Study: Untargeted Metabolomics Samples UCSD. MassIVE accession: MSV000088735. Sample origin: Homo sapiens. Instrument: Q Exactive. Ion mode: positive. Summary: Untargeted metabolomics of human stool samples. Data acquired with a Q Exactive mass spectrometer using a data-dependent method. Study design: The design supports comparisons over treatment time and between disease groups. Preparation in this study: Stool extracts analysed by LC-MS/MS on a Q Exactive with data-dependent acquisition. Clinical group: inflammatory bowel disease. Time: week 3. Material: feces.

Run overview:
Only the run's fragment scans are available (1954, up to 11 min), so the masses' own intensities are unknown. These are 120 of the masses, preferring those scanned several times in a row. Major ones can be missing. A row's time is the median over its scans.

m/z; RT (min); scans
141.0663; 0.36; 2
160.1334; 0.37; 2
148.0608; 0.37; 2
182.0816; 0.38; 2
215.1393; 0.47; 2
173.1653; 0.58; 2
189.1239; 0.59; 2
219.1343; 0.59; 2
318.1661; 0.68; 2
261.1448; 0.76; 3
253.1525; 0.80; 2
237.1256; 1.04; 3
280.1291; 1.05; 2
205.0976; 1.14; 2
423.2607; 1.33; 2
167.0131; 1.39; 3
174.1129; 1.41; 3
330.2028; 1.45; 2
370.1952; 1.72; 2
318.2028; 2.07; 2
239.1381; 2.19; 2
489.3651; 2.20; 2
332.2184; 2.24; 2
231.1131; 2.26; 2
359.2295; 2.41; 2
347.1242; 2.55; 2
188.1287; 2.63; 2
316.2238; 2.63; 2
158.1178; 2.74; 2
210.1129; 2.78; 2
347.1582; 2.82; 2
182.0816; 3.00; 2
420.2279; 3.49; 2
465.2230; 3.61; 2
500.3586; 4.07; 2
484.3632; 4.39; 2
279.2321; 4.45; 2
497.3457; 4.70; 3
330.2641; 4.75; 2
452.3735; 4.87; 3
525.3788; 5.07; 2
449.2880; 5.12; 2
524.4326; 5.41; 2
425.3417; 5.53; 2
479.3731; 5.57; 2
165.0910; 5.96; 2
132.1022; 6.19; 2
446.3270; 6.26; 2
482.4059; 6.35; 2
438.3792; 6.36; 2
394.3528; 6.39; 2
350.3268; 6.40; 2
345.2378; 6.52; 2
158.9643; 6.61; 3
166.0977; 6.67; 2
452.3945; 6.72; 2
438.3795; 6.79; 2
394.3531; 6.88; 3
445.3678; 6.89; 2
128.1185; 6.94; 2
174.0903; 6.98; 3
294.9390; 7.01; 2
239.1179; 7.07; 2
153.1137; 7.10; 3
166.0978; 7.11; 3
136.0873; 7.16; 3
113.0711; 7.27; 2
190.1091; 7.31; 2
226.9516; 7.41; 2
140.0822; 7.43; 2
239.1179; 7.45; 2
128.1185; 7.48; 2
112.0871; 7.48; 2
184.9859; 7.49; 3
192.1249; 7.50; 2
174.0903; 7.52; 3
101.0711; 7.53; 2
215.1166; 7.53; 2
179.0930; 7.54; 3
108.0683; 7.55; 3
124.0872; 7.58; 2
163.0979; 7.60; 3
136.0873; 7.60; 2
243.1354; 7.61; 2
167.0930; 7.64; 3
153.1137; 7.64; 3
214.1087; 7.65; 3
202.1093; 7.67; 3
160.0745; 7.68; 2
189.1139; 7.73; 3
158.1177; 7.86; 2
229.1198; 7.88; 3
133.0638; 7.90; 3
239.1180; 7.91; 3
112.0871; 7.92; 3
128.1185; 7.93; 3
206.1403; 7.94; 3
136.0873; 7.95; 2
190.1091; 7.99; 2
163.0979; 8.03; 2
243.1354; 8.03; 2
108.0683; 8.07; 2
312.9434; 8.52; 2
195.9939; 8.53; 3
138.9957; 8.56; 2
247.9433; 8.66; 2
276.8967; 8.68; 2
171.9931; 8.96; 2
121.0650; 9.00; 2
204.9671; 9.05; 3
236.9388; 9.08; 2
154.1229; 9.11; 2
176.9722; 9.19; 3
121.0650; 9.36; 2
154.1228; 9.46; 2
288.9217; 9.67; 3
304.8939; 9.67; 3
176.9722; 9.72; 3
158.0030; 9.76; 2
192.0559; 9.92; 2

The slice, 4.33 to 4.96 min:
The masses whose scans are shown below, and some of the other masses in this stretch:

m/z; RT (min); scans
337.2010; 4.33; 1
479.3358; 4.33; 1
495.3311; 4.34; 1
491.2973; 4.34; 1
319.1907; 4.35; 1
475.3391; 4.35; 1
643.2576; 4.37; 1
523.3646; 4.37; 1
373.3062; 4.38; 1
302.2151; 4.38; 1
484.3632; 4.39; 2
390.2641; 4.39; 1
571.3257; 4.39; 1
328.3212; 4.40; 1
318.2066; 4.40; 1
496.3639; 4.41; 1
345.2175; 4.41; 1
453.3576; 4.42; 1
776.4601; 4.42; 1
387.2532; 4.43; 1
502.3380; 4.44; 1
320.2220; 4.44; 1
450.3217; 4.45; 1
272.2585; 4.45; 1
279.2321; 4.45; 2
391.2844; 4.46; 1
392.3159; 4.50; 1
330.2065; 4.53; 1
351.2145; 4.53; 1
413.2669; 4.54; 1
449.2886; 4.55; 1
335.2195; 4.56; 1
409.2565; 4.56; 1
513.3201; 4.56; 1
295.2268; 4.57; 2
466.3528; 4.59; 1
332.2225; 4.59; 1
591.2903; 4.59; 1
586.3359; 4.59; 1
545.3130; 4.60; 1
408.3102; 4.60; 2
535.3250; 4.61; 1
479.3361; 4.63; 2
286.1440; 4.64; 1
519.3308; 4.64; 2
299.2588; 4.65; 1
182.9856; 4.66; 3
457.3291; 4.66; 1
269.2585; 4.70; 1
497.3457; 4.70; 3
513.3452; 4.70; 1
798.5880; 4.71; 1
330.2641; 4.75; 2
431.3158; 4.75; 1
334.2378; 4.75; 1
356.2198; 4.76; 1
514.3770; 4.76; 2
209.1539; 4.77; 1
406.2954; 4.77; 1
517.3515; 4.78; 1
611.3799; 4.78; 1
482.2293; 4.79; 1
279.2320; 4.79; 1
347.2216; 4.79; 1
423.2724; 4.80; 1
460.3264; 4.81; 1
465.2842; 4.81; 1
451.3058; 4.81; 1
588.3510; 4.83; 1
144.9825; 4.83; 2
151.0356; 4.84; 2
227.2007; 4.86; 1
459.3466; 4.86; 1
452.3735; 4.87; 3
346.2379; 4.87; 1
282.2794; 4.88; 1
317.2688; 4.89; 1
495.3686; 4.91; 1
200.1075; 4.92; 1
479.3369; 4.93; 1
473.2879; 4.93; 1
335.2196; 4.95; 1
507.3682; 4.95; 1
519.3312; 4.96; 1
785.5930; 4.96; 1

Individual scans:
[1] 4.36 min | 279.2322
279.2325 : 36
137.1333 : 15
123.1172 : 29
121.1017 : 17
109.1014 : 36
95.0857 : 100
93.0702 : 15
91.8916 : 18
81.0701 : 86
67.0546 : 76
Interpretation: Composition C18H31O2+; not identified further. Class: Fatty Acyls.
Peak formulas, by exact mass:
  67.0546 = C5H7+
  81.0701 = C6H9+ (C12H22O2 lost)
  93.0702 = C7H9+ (C11H22O2 lost)
  95.0857 = C7H11+ (C11H20O2 lost)
  109.1014 = C8H13+ (C10H18O2 lost)
  121.1017 = C9H13+ (C9H18O2 lost)
  123.1172 = C9H15+ (C9H16O2 lost)
  137.1333 = C10H17+ (C8H14O2 lost)
  279.2325 = C18H31O2+ (precursor)

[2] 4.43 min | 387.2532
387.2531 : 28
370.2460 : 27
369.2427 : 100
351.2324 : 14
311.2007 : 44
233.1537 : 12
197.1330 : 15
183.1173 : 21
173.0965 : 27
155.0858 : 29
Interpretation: Composition C24H35O4+; not identified further. Class: Steroids and steroid derivatives.
Possible structures (probability):
  12alpha-hydroxy-3-oxochola-4,6-dien-24-oate, CC(CCC(=O)O)C1CCC2C3C=CC4=CC(=O)CCC4(C)C3CC(O)C12C as [M+H]+, p=0.30
  7alpha,12alpha-dihydroxy-3-oxochol-4-en-24-oate, CC(CCC(=O)O)C1CCC2C3C(O)CC4=CC(=O)CCC4(C)C3CC(O)C12C as [M+H-H2O]+, p=0.05
  something else, p=0.65
Peak formulas, by exact mass:
  155.0858 = C12H11+
  173.0965 = C12H13O+
  183.1173 = C14H15+
  197.1330 = C15H17+ (C9H18O4 lost)
  233.1537 = C15H21O2+ (C9H14O2 lost)
  311.2007 = C21H27O2+ (C3H8O2 lost)
  351.2324 = C24H31O2+ (2 H2O lost)
  369.2427 = C24H33O3+ (H2O lost)
  387.2531 = C24H35O4+ (precursor)

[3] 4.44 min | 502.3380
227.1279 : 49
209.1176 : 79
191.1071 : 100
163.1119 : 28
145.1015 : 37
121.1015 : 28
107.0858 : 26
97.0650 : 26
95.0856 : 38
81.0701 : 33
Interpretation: C26H48NO8+; most likely C26H44O8 as [M+NH4]+. No structure assigned.
Possible structures for C26H44O8 [M+NH4]+ (probability):
  Pseudomonic acid C, CC(=CC(=O)OCCCCCCCCC(=O)O)CC1OCC(CC=CC(C)C(C)O)C(O)C1O, p=0.20
  CC(=CC(=O)CCCCCCCCC(=O)O)CC1OCC(CC2OC2C(C)C(C)O)C(O)C1O, p=0.09
  something else, p=0.71
Peak formulas, by exact mass:
  81.0701 = C6H9+
  95.0856 = C7H11+
  97.0650 = C6H9O+
  107.0858 = C8H11+
  121.1015 = C9H13+
  145.1015 = C11H13+
  163.1119 = C11H15O+
  191.1071 = C12H15O2+
  209.1176 = C12H17O3+
  227.1279 = C12H19O4+

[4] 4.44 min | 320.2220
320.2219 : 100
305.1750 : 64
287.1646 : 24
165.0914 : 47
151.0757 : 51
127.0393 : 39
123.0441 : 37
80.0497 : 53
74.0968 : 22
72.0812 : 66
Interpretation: Best ion formula, uncertain: C19H30NO3+.
Peak formulas, by exact mass:
  72.0812 = C4H10N+
  74.0968 = C4H12N+
  80.0497 = C5H6N+
  123.0441 = C7H7O2+ (C12H23NO lost)
  127.0393 = C6H7O3+ (C13H23N lost)
  151.0757 = C9H11O2+ (C10H19NO lost)
  165.0914 = C10H13O2+ (C9H17NO lost)
  320.2219 = C19H30NO3+ (precursor)

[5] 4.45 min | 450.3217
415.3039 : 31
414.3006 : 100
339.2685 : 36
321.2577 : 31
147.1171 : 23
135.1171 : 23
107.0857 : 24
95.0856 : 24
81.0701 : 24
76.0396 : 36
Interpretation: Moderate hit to Glycoursodeoxycholic acid, CC12CCC(O)CC1CC(O)C1C2CCC2(C)C(C(C)CCC(=O)NCC(=O)O)CCC12; C26H43NO5 as [M+H]+. The formula is firmer than the structure. Ambiguous: glycodeoxycholic acid (CC(CCC(=O)NCC(=O)O)C1CCC2C3CCC4CC(O)CCC4(C)C3CC(O)C12C) fits too. (Steroids and steroid derivatives).
Peak formulas, by exact mass:
  76.0396 = C2H6NO2+
  81.0701 = C6H9+
  95.0856 = C7H11+
  107.0857 = C8H11+
  135.1171 = C10H15+
  147.1171 = C11H15+
  321.2577 = C24H33+
  339.2685 = C24H35O+
  414.3006 = C26H40NO3+ (2 H2O lost)

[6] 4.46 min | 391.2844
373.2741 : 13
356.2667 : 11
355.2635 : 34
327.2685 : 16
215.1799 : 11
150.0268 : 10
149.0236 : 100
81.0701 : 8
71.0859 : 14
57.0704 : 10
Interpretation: Composition C24H39O4+; not identified further.
Peak formulas, by exact mass:
  57.0704 = C4H9+
  71.0859 = C5H11+
  81.0701 = C6H9+
  149.0236 = C8H5O3+
  215.1799 = C16H23+ (C8H16O4 lost)
  327.2685 = C23H35O+ (CH2O2 + H2O lost)
  355.2635 = C24H35O2+ (2 H2O lost)
  373.2741 = C24H37O3+ (H2O lost)

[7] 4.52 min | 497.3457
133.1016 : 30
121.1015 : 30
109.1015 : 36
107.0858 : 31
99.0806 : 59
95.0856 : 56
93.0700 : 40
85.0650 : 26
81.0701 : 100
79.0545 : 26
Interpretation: Best formula C28H48O7 as [M+H]+; not identified further.
Peak formulas, by exact mass:
  79.0545 = C6H7+
  81.0701 = C6H9+
  85.0650 = C5H9O+
  93.0700 = C7H9+
  95.0856 = C7H11+
  99.0806 = C6H11O+
  107.0858 = C8H11+
  109.1015 = C8H13+
  121.1015 = C9H13+
  133.1016 = C10H13+

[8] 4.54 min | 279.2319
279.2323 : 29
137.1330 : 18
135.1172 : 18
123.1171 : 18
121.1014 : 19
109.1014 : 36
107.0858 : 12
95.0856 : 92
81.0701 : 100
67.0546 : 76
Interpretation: Composition C18H31O2+; not identified further. Class: Fatty Acyls.
Peak formulas, by exact mass:
  67.0546 = C5H7+
  81.0701 = C6H9+ (C12H22O2 lost)
  95.0856 = C7H11+ (C11H20O2 lost)
  107.0858 = C8H11+ (C10H20O2 lost)
  109.1014 = C8H13+ (C10H18O2 lost)
  121.1014 = C9H13+ (C9H18O2 lost)
  123.1171 = C9H15+ (C9H16O2 lost)
  135.1172 = C10H15+ (C8H16O2 lost)
  137.1330 = C10H17+ (C8H14O2 lost)
  279.2323 = C18H31O2+ (precursor)

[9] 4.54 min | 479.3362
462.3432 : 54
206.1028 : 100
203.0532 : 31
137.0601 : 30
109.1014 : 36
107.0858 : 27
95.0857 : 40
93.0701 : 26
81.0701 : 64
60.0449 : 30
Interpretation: Best ion formula, uncertain: C28H47O6+. This scan alone may not settle the call.
Peak formulas, by exact mass:
  81.0701 = C6H9+
  93.0701 = C7H9+
  95.0857 = C7H11+
  107.0858 = C8H11+
  109.1014 = C8H13+
  137.0601 = C8H9O2+

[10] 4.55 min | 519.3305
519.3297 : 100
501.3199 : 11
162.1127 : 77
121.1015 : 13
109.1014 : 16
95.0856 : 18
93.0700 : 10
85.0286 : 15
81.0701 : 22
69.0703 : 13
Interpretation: Precursor loses H2O to 501.3199. Fragments with one fitting formula: 162.1127 C7H16NO3+, 121.1015 C9H13+, 109.1014 C8H13+, 95.0856 C7H11+, 93.0700 C7H9+, 85.0286 C4H5O2+, 81.0701 C6H9+, 69.0703 C5H9+.

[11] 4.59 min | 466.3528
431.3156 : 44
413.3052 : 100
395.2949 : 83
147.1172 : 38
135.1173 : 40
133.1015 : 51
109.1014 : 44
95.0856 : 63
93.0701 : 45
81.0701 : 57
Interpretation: Composition C27H48NO5+; not identified further. Class: Steroids and steroid derivatives.
Peak formulas, by exact mass:
  81.0701 = C6H9+
  93.0701 = C7H9+
  95.0856 = C7H11+
  109.1014 = C8H13+
  133.1015 = C10H13+
  135.1173 = C10H15+
  147.1172 = C11H15+
  395.2949 = C27H39O2+
  413.3052 = C27H41O3+ (2 H2O + NH3 lost)
  431.3156 = C27H43O4+ (H2O + NH3 lost)

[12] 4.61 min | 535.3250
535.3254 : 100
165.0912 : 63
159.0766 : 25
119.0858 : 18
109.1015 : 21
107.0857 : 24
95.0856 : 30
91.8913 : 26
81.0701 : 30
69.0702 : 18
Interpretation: Fragments with one fitting formula: 159.0766 C6H11N2O3+, 119.0858 C9H11+, 109.1015 C8H13+, 107.0857 C8H11+, 95.0856 C7H11+, 81.0701 C6H9+, 69.0702 C5H9+.

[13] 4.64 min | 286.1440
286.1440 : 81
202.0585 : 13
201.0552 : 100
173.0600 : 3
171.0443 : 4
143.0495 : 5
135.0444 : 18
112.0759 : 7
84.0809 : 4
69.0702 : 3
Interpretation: C17H19NO3, seen as [M+H]+. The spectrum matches Piperine, c1cc(C=CC=CC(=O)N2CCCCC2)cc2c1OCO2 (MSI level 2). Class: Alkaloids and derivatives.
Peak formulas, by exact mass:
  69.0702 = C5H9+
  84.0809 = C5H10N+ tetrahydropyridinium (piperidine type)
  112.0759 = C6H10NO+ (C11H10O2 lost)
  135.0444 = C8H7O2+ (C9H13NO lost)
  143.0495 = C10H7O+ (C7H13NO2 lost)
  171.0443 = C11H7O2+ (C6H13NO lost)
  173.0600 = C11H9O2+ (C6H11NO lost)
  201.0552 = C12H9O3+ (C5H11N lost)
  286.1440 = C17H20NO3+ (precursor)

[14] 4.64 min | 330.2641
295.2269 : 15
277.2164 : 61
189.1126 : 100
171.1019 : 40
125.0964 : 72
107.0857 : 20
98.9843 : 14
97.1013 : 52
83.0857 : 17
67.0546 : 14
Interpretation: C18H36NO4+; most likely C18H32O4 as [M+NH4]+. No structure assigned. Class: Fatty Acyls.
Peak formulas, by exact mass:
  67.0546 = C5H7+
  83.0857 = C6H11+
  97.1013 = C7H13+
  107.0857 = C8H11+
  125.0964 = C8H13O+
  171.1019 = C9H15O3+ (C9H21NO lost)
  189.1126 = C9H17O4+ (C9H19N lost)
  277.2164 = C18H29O2+ (2 H2O + NH3 lost)
  295.2269 = C18H31O3+ (H2O + NH3 lost)

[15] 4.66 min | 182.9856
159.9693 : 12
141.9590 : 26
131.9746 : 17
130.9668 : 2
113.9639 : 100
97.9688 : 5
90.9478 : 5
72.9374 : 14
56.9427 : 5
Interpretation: Reads as inorganic or metal-containing ion.

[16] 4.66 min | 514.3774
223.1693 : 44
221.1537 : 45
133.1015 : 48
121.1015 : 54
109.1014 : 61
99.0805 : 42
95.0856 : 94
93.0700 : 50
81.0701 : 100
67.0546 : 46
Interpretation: Fragments with one fitting formula: 133.1015 C10H13+, 121.1015 C9H13+, 109.1014 C8H13+, 99.0805 C6H11O+, 95.0856 C7H11+, 93.0700 C7H9+, 81.0701 C6H9+, 67.0546 C5H7+.

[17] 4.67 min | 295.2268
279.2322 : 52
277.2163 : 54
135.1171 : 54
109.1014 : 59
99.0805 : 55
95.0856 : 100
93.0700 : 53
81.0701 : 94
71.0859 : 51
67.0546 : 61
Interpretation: Composition C18H31O3+; not identified further.
Peak formulas, by exact mass:
  67.0546 = C5H7+
  71.0859 = C5H11+
  81.0701 = C6H9+
  93.0700 = C7H9+
  95.0856 = C7H11+
  99.0805 = C6H11O+ (C12H20O2 lost)
  109.1014 = C8H13+ (C10H18O3 lost)
  135.1171 = C10H15+ (C8H16O3 lost)
  277.2163 = C18H29O2+ (H2O lost)

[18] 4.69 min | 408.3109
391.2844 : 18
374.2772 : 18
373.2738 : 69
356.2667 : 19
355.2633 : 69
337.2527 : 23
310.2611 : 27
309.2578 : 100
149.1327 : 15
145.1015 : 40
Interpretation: [M+NH4]+ of C24H38O4. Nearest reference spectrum 12-Ketolithocholic acid, CC(CCC(=O)O)C1CCC2C3CCC4CC(O)CCC4(C)C3CC(=O)C12C; the fit is partial, so an isomer is as likely. Belongs to Steroids and steroid derivatives.
Peak formulas, by exact mass:
  145.1015 = C11H13+
  149.1327 = C11H17+
  309.2578 = C23H33+
  337.2527 = C24H33O+
  355.2633 = C24H35O2+ (2 H2O + NH3 lost)
  373.2738 = C24H37O3+ (H2O + NH3 lost)
  391.2844 = C24H39O4+ (NH3 lost)

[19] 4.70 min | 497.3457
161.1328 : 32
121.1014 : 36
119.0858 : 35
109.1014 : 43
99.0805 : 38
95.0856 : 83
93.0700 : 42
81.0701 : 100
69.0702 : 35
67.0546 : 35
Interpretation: Level 3: related to the [M+H]+ ion of Panuosterone, CC(C)C(C)(O)CC(O)C(C)(O)C1CCC2(O)C3=CC(=O)C4CC(O)C(O)CC4(C)C3CCC12C, with +H2 (+2.0157 Da). So [M+H]+ of C28H48O7. The link is tentative.
Peak formulas, by exact mass:
  67.0546 = C5H7+
  69.0702 = C5H9+
  81.0701 = C6H9+
  93.0700 = C7H9+
  95.0856 = C7H11+
  99.0805 = C6H11O+
  109.1014 = C8H13+
  119.0858 = C9H11+
  121.1014 = C9H13+
  161.1328 = C12H17+

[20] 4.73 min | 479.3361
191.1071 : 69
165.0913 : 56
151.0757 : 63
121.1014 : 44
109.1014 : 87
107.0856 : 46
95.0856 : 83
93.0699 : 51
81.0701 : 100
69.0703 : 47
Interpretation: C28H47O6+; most likely C28H46O6 as [M+H]+. No structure assigned.
Peak formulas, by exact mass:
  69.0703 = C5H9+
  81.0701 = C6H9+
  93.0699 = C7H9+
  95.0856 = C7H11+
  107.0856 = C8H11+
  109.1014 = C8H13+
  121.1014 = C9H13+
  151.0757 = C9H11O2+
  165.0913 = C10H13O2+
  191.1071 = C12H15O2+

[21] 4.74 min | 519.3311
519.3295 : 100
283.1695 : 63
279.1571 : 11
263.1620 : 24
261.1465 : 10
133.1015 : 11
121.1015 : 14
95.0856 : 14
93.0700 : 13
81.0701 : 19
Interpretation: Fragments with one fitting formula: 133.1015 C10H13+, 121.1015 C9H13+, 95.0856 C7H11+, 93.0700 C7H9+, 81.0701 C6H9+.

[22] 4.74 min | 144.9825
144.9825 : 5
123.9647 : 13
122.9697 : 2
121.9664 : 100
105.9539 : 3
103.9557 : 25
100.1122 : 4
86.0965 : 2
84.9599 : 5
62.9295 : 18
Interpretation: Reads as inorganic or metal-containing ion.

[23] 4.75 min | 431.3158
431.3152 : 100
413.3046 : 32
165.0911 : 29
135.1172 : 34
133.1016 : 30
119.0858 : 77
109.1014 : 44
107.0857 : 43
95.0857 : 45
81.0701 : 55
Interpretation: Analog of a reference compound (CC(C(O)C=CC(C)(C)O)C1CCC2(C)C3C(=O)C=C4C(CCC(O)C4(C)C)C3(C)CCC12C); mass difference -42.0470, -C3H6. Likely C27H42O4, observed as [M+H]+. Treat the relationship as a lead only.
Peak formulas, by exact mass:
  81.0701 = C6H9+
  95.0857 = C7H11+
  107.0857 = C8H11+
  109.1014 = C8H13+
  119.0858 = C9H11+
  133.1016 = C10H13+
  135.1172 = C10H15+
  431.3152 = C27H43O4+ (precursor)

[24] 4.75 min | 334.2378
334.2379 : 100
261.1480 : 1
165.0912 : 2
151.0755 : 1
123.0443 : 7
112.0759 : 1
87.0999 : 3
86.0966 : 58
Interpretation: C20H32NO3+; most likely C20H31NO3 as [M+H]+. No structure assigned. Class: Piperidines.
Possible structures for C20H31NO3 [M+H]+ (probability):
  O=C(CCCCCCCCc1ccc(O)c(O)c1)N1CCCCC1 (in silico), p=0.22
  something else, p=0.78
Peak formulas, by exact mass:
  86.0966 = C5H12N+
  123.0443 = C7H7O2+
  165.0912 = C10H13O2+ (C10H19NO lost)
  334.2379 = C20H32NO3+ (precursor)

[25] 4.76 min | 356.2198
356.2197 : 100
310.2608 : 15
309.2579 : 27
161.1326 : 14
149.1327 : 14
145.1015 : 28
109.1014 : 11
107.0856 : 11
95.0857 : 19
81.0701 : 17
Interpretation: Appears at about the same time as scan 24, and the two masses fit one molecule, C20H31NO3, as [M+H]+ there and [M+Na]+ here. That would make the ion C20H31NNaO3+.
Peak formulas, by exact mass:
  81.0701 = C6H9+
  95.0857 = C7H11+
  107.0856 = C8H11+
  109.1014 = C8H13+
  145.1015 = C11H13+
  149.1327 = C11H17+
  161.1326 = C12H17+ (C8H14NNaO3 lost)
  356.2197 = C20H31NNaO3+ (precursor)

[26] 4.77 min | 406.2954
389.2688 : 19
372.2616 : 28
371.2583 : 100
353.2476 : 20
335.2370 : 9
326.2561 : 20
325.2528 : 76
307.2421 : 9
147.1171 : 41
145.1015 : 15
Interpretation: Composition C24H40NO4+; not identified further. Class: Steroids and steroid derivatives.
Peak formulas, by exact mass:
  145.1015 = C11H13+
  147.1171 = C11H15+
  307.2421 = C23H31+
  325.2528 = C23H33O+
  335.2370 = C24H31O+
  353.2476 = C24H33O2+ (2 H2O + NH3 lost)
  371.2583 = C24H35O3+ (H2O + NH3 lost)
  389.2688 = C24H37O4+ (NH3 lost)

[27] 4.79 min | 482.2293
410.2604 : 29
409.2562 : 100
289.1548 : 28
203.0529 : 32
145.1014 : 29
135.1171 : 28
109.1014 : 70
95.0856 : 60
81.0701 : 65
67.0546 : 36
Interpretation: C26H32N3O6+; most likely C26H31N3O6 as [M+H]+. No structure assigned. This scan alone may not settle the call.
Peak formulas, by exact mass:
  67.0546 = C5H7+
  81.0701 = C6H9+
  95.0856 = C7H11+
  109.1014 = C8H13+
  135.1171 = C10H15+
  145.1014 = C11H13+
  289.1548 = C16H21N2O3+ (C10H11NO3 lost)

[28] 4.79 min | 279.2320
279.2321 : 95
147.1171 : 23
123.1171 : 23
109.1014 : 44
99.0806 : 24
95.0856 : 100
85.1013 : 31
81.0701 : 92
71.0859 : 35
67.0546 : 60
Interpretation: Composition C18H31O2+; not identified further. Class: Fatty Acyls.
Peak formulas, by exact mass:
  67.0546 = C5H7+
  71.0859 = C5H11+
  81.0701 = C6H9+ (C12H22O2 lost)
  85.1013 = C6H13+ (C12H18O2 lost)
  95.0856 = C7H11+ (C11H20O2 lost)
  99.0806 = C6H11O+ (C12H20O lost)
  109.1014 = C8H13+ (C10H18O2 lost)
  123.1171 = C9H15+ (C9H16O2 lost)
  147.1171 = C11H15+ (C7H16O2 lost)
  279.2321 = C18H31O2+ (precursor)

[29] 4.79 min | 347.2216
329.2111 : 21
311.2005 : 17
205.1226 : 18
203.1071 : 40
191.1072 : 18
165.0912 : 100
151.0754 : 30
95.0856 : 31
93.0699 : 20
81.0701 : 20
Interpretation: C21H31O4+; most likely C21H30O4 as [M+H]+. No structure assigned.
Possible structures for C21H30O4 [M+H]+ (probability):
  Cc1c(C)c2c(c(C)c1O)C=CC(C)(CCCC(C)CCC(=O)O)O2 (in silico), p=0.13
  something else, p=0.87
Peak formulas, by exact mass:
  81.0701 = C6H9+
  93.0699 = C7H9+
  95.0856 = C7H11+
  151.0754 = C9H11O2+ (C12H20O2 lost)
  165.0912 = C10H13O2+ (C11H18O2 lost)
  191.1072 = C12H15O2+ (C9H16O2 lost)
  203.1071 = C13H15O2+ (C8H16O2 lost)
  205.1226 = C13H17O2+ (C8H14O2 lost)
  311.2005 = C21H27O2+ (2 H2O lost)
  329.2111 = C21H29O3+ (H2O lost)

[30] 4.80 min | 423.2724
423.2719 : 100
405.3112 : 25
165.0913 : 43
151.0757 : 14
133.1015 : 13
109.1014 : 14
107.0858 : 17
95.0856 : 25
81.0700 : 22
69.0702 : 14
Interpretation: Fragments with one fitting formula: 151.0757 C9H11O2+, 133.1015 C10H13+, 109.1014 C8H13+, 107.0858 C8H11+, 95.0856 C7H11+, 81.0700 C6H9+, 69.0702 C5H9+.

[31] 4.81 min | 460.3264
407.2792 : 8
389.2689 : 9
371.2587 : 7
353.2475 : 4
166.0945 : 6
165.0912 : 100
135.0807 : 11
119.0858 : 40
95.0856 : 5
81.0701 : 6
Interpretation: Best ion formula, uncertain: C24H46NO7+.
Peak formulas, by exact mass:
  81.0701 = C6H9+
  95.0856 = C7H11+
  119.0858 = C9H11+
  135.0807 = C9H11O+
  165.0912 = C10H13O2+
  371.2587 = C24H35O3+
  389.2689 = C24H37O4+
  407.2792 = C24H39O5+ (2 H2O + NH3 lost)

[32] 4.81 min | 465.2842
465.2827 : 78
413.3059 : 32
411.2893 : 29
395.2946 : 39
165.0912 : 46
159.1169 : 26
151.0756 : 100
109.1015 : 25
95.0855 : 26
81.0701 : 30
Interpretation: Fragments with one fitting formula: 159.1169 C12H15+, 109.1015 C8H13+, 95.0855 C7H11+, 81.0701 C6H9+.

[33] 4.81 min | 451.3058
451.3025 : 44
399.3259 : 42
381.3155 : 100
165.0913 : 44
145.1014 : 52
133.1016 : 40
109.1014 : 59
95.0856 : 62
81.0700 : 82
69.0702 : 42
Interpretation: Composition C26H43O6+; not identified further. This scan alone may not settle the call.
Peak formulas, by exact mass:
  69.0702 = C5H9+
  81.0700 = C6H9+
  95.0856 = C7H11+
  109.1014 = C8H13+
  133.1016 = C10H13+
  145.1014 = C11H13+
  165.0913 = C10H13O2+
  451.3025 = C26H43O6+ (precursor)

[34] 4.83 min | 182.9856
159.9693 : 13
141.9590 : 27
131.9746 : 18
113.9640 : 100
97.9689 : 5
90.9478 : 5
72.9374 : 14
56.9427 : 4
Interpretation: Reads as inorganic or metal-containing ion.

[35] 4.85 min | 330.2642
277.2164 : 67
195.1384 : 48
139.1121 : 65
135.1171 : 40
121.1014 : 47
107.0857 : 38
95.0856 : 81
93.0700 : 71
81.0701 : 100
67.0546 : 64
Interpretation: C18H36NO4+; most likely C18H32O4 as [M+NH4]+. No structure assigned. Class: Fatty Acyls.
Peak formulas, by exact mass:
  67.0546 = C5H7+
  81.0701 = C6H9+
  93.0700 = C7H9+
  95.0856 = C7H11+
  107.0857 = C8H11+
  121.1014 = C9H13+
  135.1171 = C10H15+
  139.1121 = C9H15O+ (C9H21NO3 lost)
  277.2164 = C18H29O2+ (2 H2O + NH3 lost)

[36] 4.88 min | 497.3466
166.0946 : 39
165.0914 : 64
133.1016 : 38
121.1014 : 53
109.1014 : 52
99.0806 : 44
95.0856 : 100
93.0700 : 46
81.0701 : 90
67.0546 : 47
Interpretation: Best ion formula, uncertain: C28H49O7+. This scan alone may not settle the call.
Peak formulas, by exact mass:
  67.0546 = C5H7+
  81.0701 = C6H9+
  93.0700 = C7H9+
  95.0856 = C7H11+
  99.0806 = C6H11O+
  109.1014 = C8H13+
  121.1014 = C9H13+
  133.1016 = C10H13+
  165.0914 = C10H13O2+

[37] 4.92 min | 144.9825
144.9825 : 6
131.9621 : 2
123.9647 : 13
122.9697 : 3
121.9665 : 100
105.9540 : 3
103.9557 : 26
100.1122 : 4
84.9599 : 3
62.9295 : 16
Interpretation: Reads as inorganic or metal-containing ion.

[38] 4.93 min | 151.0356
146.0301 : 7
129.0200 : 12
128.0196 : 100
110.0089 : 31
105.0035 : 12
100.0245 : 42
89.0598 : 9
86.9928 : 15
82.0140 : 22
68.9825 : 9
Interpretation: Likely magnesium adduct ion: MgC5H7N2O2+.

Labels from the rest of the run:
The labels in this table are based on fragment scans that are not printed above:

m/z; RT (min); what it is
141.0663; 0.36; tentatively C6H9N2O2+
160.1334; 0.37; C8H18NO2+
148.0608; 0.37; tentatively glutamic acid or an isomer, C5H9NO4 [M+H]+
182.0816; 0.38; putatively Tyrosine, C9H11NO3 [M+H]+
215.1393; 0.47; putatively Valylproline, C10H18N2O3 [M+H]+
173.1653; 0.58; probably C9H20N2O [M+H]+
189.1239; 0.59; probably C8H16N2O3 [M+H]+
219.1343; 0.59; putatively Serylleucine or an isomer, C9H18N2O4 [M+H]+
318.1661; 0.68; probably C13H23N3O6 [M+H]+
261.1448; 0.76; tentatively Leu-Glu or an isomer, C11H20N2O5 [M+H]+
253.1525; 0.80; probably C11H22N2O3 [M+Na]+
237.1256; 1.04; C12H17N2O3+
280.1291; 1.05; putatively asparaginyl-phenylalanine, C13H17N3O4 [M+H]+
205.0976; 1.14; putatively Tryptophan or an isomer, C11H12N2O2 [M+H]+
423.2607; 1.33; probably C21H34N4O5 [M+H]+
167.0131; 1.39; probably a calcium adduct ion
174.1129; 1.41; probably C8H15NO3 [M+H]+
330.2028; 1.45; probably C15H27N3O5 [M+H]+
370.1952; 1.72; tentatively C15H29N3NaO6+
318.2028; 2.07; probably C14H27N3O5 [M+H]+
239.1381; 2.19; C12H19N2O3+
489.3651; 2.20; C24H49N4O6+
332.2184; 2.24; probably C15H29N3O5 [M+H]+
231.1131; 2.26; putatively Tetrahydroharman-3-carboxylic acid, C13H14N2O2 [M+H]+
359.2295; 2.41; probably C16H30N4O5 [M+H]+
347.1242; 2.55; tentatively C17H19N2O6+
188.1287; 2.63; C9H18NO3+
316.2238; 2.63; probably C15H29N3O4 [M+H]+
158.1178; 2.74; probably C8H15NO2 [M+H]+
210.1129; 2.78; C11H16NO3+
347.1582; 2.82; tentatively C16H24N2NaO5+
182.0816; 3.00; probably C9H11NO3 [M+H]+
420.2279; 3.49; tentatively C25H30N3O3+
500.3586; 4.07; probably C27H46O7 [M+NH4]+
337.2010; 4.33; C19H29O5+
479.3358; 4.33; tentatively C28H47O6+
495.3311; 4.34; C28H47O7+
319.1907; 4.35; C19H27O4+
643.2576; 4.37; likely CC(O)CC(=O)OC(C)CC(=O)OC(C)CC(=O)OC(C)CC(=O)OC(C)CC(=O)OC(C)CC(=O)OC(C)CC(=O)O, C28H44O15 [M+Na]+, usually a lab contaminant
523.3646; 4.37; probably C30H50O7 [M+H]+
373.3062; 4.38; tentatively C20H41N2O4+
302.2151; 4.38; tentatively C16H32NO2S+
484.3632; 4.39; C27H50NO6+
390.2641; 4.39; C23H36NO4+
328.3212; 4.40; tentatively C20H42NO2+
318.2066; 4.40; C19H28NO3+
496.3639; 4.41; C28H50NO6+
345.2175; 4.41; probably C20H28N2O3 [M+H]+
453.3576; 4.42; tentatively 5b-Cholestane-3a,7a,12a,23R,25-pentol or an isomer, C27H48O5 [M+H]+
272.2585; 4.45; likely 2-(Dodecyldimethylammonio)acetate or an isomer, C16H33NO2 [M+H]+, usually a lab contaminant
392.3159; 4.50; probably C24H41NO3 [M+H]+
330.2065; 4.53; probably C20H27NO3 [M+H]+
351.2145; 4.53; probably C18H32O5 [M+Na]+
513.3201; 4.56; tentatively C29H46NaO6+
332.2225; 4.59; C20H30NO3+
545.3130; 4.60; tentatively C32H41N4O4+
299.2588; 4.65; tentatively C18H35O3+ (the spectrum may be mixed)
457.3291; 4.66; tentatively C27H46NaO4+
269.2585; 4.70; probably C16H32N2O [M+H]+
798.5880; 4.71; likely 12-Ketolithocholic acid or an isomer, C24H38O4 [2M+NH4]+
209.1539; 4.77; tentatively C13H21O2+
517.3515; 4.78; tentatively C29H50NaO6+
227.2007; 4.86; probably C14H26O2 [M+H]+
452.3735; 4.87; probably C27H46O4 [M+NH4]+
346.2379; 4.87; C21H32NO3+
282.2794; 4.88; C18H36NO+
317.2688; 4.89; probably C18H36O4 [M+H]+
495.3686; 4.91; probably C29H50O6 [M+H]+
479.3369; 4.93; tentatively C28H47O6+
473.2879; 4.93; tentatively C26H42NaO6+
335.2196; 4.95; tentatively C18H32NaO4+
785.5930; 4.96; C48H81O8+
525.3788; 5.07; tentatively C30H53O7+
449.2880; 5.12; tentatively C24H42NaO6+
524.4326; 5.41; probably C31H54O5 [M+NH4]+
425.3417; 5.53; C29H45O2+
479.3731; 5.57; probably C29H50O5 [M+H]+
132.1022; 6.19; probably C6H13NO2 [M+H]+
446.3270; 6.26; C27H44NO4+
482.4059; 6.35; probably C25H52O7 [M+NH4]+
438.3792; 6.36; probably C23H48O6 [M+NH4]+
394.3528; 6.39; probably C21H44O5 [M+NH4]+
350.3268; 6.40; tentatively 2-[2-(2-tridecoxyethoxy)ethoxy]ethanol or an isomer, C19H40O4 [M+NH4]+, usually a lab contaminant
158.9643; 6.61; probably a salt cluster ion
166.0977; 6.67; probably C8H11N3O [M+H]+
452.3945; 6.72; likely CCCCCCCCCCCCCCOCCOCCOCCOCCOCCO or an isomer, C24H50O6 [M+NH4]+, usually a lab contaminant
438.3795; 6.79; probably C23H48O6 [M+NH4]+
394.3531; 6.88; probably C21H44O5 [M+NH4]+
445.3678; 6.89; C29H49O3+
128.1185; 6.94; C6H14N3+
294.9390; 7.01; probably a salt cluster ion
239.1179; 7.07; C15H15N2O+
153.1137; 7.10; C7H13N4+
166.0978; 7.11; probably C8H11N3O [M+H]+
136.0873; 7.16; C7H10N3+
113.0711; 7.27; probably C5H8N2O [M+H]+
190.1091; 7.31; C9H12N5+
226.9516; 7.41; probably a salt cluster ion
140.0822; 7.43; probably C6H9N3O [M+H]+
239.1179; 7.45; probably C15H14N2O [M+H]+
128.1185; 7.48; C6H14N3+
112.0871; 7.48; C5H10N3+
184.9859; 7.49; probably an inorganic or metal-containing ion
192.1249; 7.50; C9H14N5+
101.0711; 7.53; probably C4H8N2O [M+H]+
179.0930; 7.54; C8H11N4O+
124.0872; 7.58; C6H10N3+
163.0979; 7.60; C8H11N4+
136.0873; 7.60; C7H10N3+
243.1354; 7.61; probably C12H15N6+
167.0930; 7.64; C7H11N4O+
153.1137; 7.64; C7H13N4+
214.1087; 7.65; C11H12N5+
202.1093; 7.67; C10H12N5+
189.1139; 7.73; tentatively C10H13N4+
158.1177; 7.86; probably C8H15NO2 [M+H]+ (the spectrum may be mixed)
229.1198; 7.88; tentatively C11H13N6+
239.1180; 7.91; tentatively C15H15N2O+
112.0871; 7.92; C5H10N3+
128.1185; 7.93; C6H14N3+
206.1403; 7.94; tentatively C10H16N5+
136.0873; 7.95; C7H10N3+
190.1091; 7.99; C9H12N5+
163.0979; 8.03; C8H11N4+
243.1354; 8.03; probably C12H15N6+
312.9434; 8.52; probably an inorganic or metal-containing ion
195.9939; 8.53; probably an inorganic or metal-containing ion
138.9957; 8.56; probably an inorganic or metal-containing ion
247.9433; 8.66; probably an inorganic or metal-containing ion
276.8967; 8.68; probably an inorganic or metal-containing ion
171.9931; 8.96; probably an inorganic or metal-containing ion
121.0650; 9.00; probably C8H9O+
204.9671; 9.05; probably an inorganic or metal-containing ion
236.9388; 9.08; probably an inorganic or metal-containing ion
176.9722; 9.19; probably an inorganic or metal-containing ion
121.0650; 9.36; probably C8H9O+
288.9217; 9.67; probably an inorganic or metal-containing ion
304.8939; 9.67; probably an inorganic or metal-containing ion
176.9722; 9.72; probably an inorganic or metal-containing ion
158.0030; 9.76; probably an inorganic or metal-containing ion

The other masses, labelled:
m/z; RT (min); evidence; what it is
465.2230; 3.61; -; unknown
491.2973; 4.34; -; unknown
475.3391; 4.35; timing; probably [M+Na]+ of the molecule that gives 453.3576 (tentatively 5b-Cholestane-3a,7a,12a,23R,25-pentol or an isomer)
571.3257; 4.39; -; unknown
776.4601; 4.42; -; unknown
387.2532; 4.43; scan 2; C24H35O4+
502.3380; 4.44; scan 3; probably C26H44O8 [M+NH4]+
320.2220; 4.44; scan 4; tentatively C19H30NO3+
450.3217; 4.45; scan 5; tentatively Glycoursodeoxycholic acid or an isomer, C26H43NO5 [M+H]+
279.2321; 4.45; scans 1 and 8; C18H31O2+
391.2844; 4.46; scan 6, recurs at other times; C24H39O4+ (perhaps background, or a peak's tail)
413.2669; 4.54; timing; probably [M+Na]+ of the molecule that gives 408.3102 (tentatively 12-Ketolithocholic acid or an isomer)
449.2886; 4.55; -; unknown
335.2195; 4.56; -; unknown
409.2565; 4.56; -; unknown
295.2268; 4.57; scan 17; C18H31O3+
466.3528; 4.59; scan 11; C27H48NO5+
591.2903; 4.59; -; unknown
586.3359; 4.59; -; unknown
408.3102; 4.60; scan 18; tentatively 12-Ketolithocholic acid or an isomer, C24H38O4 [M+NH4]+
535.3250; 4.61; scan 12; unknown
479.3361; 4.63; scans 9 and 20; probably C28H46O6 [M+H]+
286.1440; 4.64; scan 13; putatively Piperine, C17H19NO3 [M+H]+
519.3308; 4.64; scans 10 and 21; unknown
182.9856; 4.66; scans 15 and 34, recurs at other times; probably an inorganic or metal-containing ion (perhaps background, or a peak's tail)
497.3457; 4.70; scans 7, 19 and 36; probably C28H48O7 [M+H]+
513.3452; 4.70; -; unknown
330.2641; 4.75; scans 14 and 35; probably C18H32O4 [M+NH4]+
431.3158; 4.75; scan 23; probably C27H42O4 [M+H]+
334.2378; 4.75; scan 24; probably C20H31NO3 [M+H]+
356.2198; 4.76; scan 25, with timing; probably [M+Na]+ of the molecule that gives 334.2378 (C20H31NO3)
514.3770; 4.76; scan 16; unknown
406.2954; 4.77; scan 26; C24H40NO4+
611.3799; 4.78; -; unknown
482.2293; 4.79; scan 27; probably C26H31N3O6 [M+H]+
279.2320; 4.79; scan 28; C18H31O2+
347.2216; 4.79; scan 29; probably C21H30O4 [M+H]+
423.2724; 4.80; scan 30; unknown
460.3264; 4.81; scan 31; tentatively C24H46NO7+
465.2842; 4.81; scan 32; unknown
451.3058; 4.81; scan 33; probably C26H43O6+
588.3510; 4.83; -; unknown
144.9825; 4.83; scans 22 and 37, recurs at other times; probably an inorganic or metal-containing ion (perhaps background, or a peak's tail)
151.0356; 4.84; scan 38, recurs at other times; probably a magnesium adduct ion (perhaps background, or a peak's tail)
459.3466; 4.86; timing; probably [M+H-2H2O]+ of the molecule that gives 495.3686 (C29H50O6)
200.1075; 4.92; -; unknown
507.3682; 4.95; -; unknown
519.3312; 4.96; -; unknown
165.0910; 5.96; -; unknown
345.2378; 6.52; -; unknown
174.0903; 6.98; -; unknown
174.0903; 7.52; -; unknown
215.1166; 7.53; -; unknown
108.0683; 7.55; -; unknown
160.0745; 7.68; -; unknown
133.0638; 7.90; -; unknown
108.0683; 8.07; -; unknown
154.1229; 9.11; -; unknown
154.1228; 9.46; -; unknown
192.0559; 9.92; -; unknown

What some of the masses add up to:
- At 4.42 min, 2 masses probably come from one molecule, tentatively 5b-Cholestane-3a,7a,12a,23R,25-pentol or an isomer (C27H48O5): 453.3576 [M+H]+ and 475.3391 [M+Na]+.
- At 4.60 min, 2 masses probably come from one molecule, tentatively 12-Ketolithocholic acid or an isomer (C24H38O4): 408.3102 [M+NH4]+ and 413.2669 [M+Na]+.
- At 4.75 min, 2 masses probably come from one molecule, C20H31NO3: 334.2378 [M+H]+ and 356.2198 [M+Na]+.
- At 4.91 min, 2 masses probably come from one molecule, C29H50O6: 495.3686 [M+H]+ and 459.3466 [M+H-2H2O]+.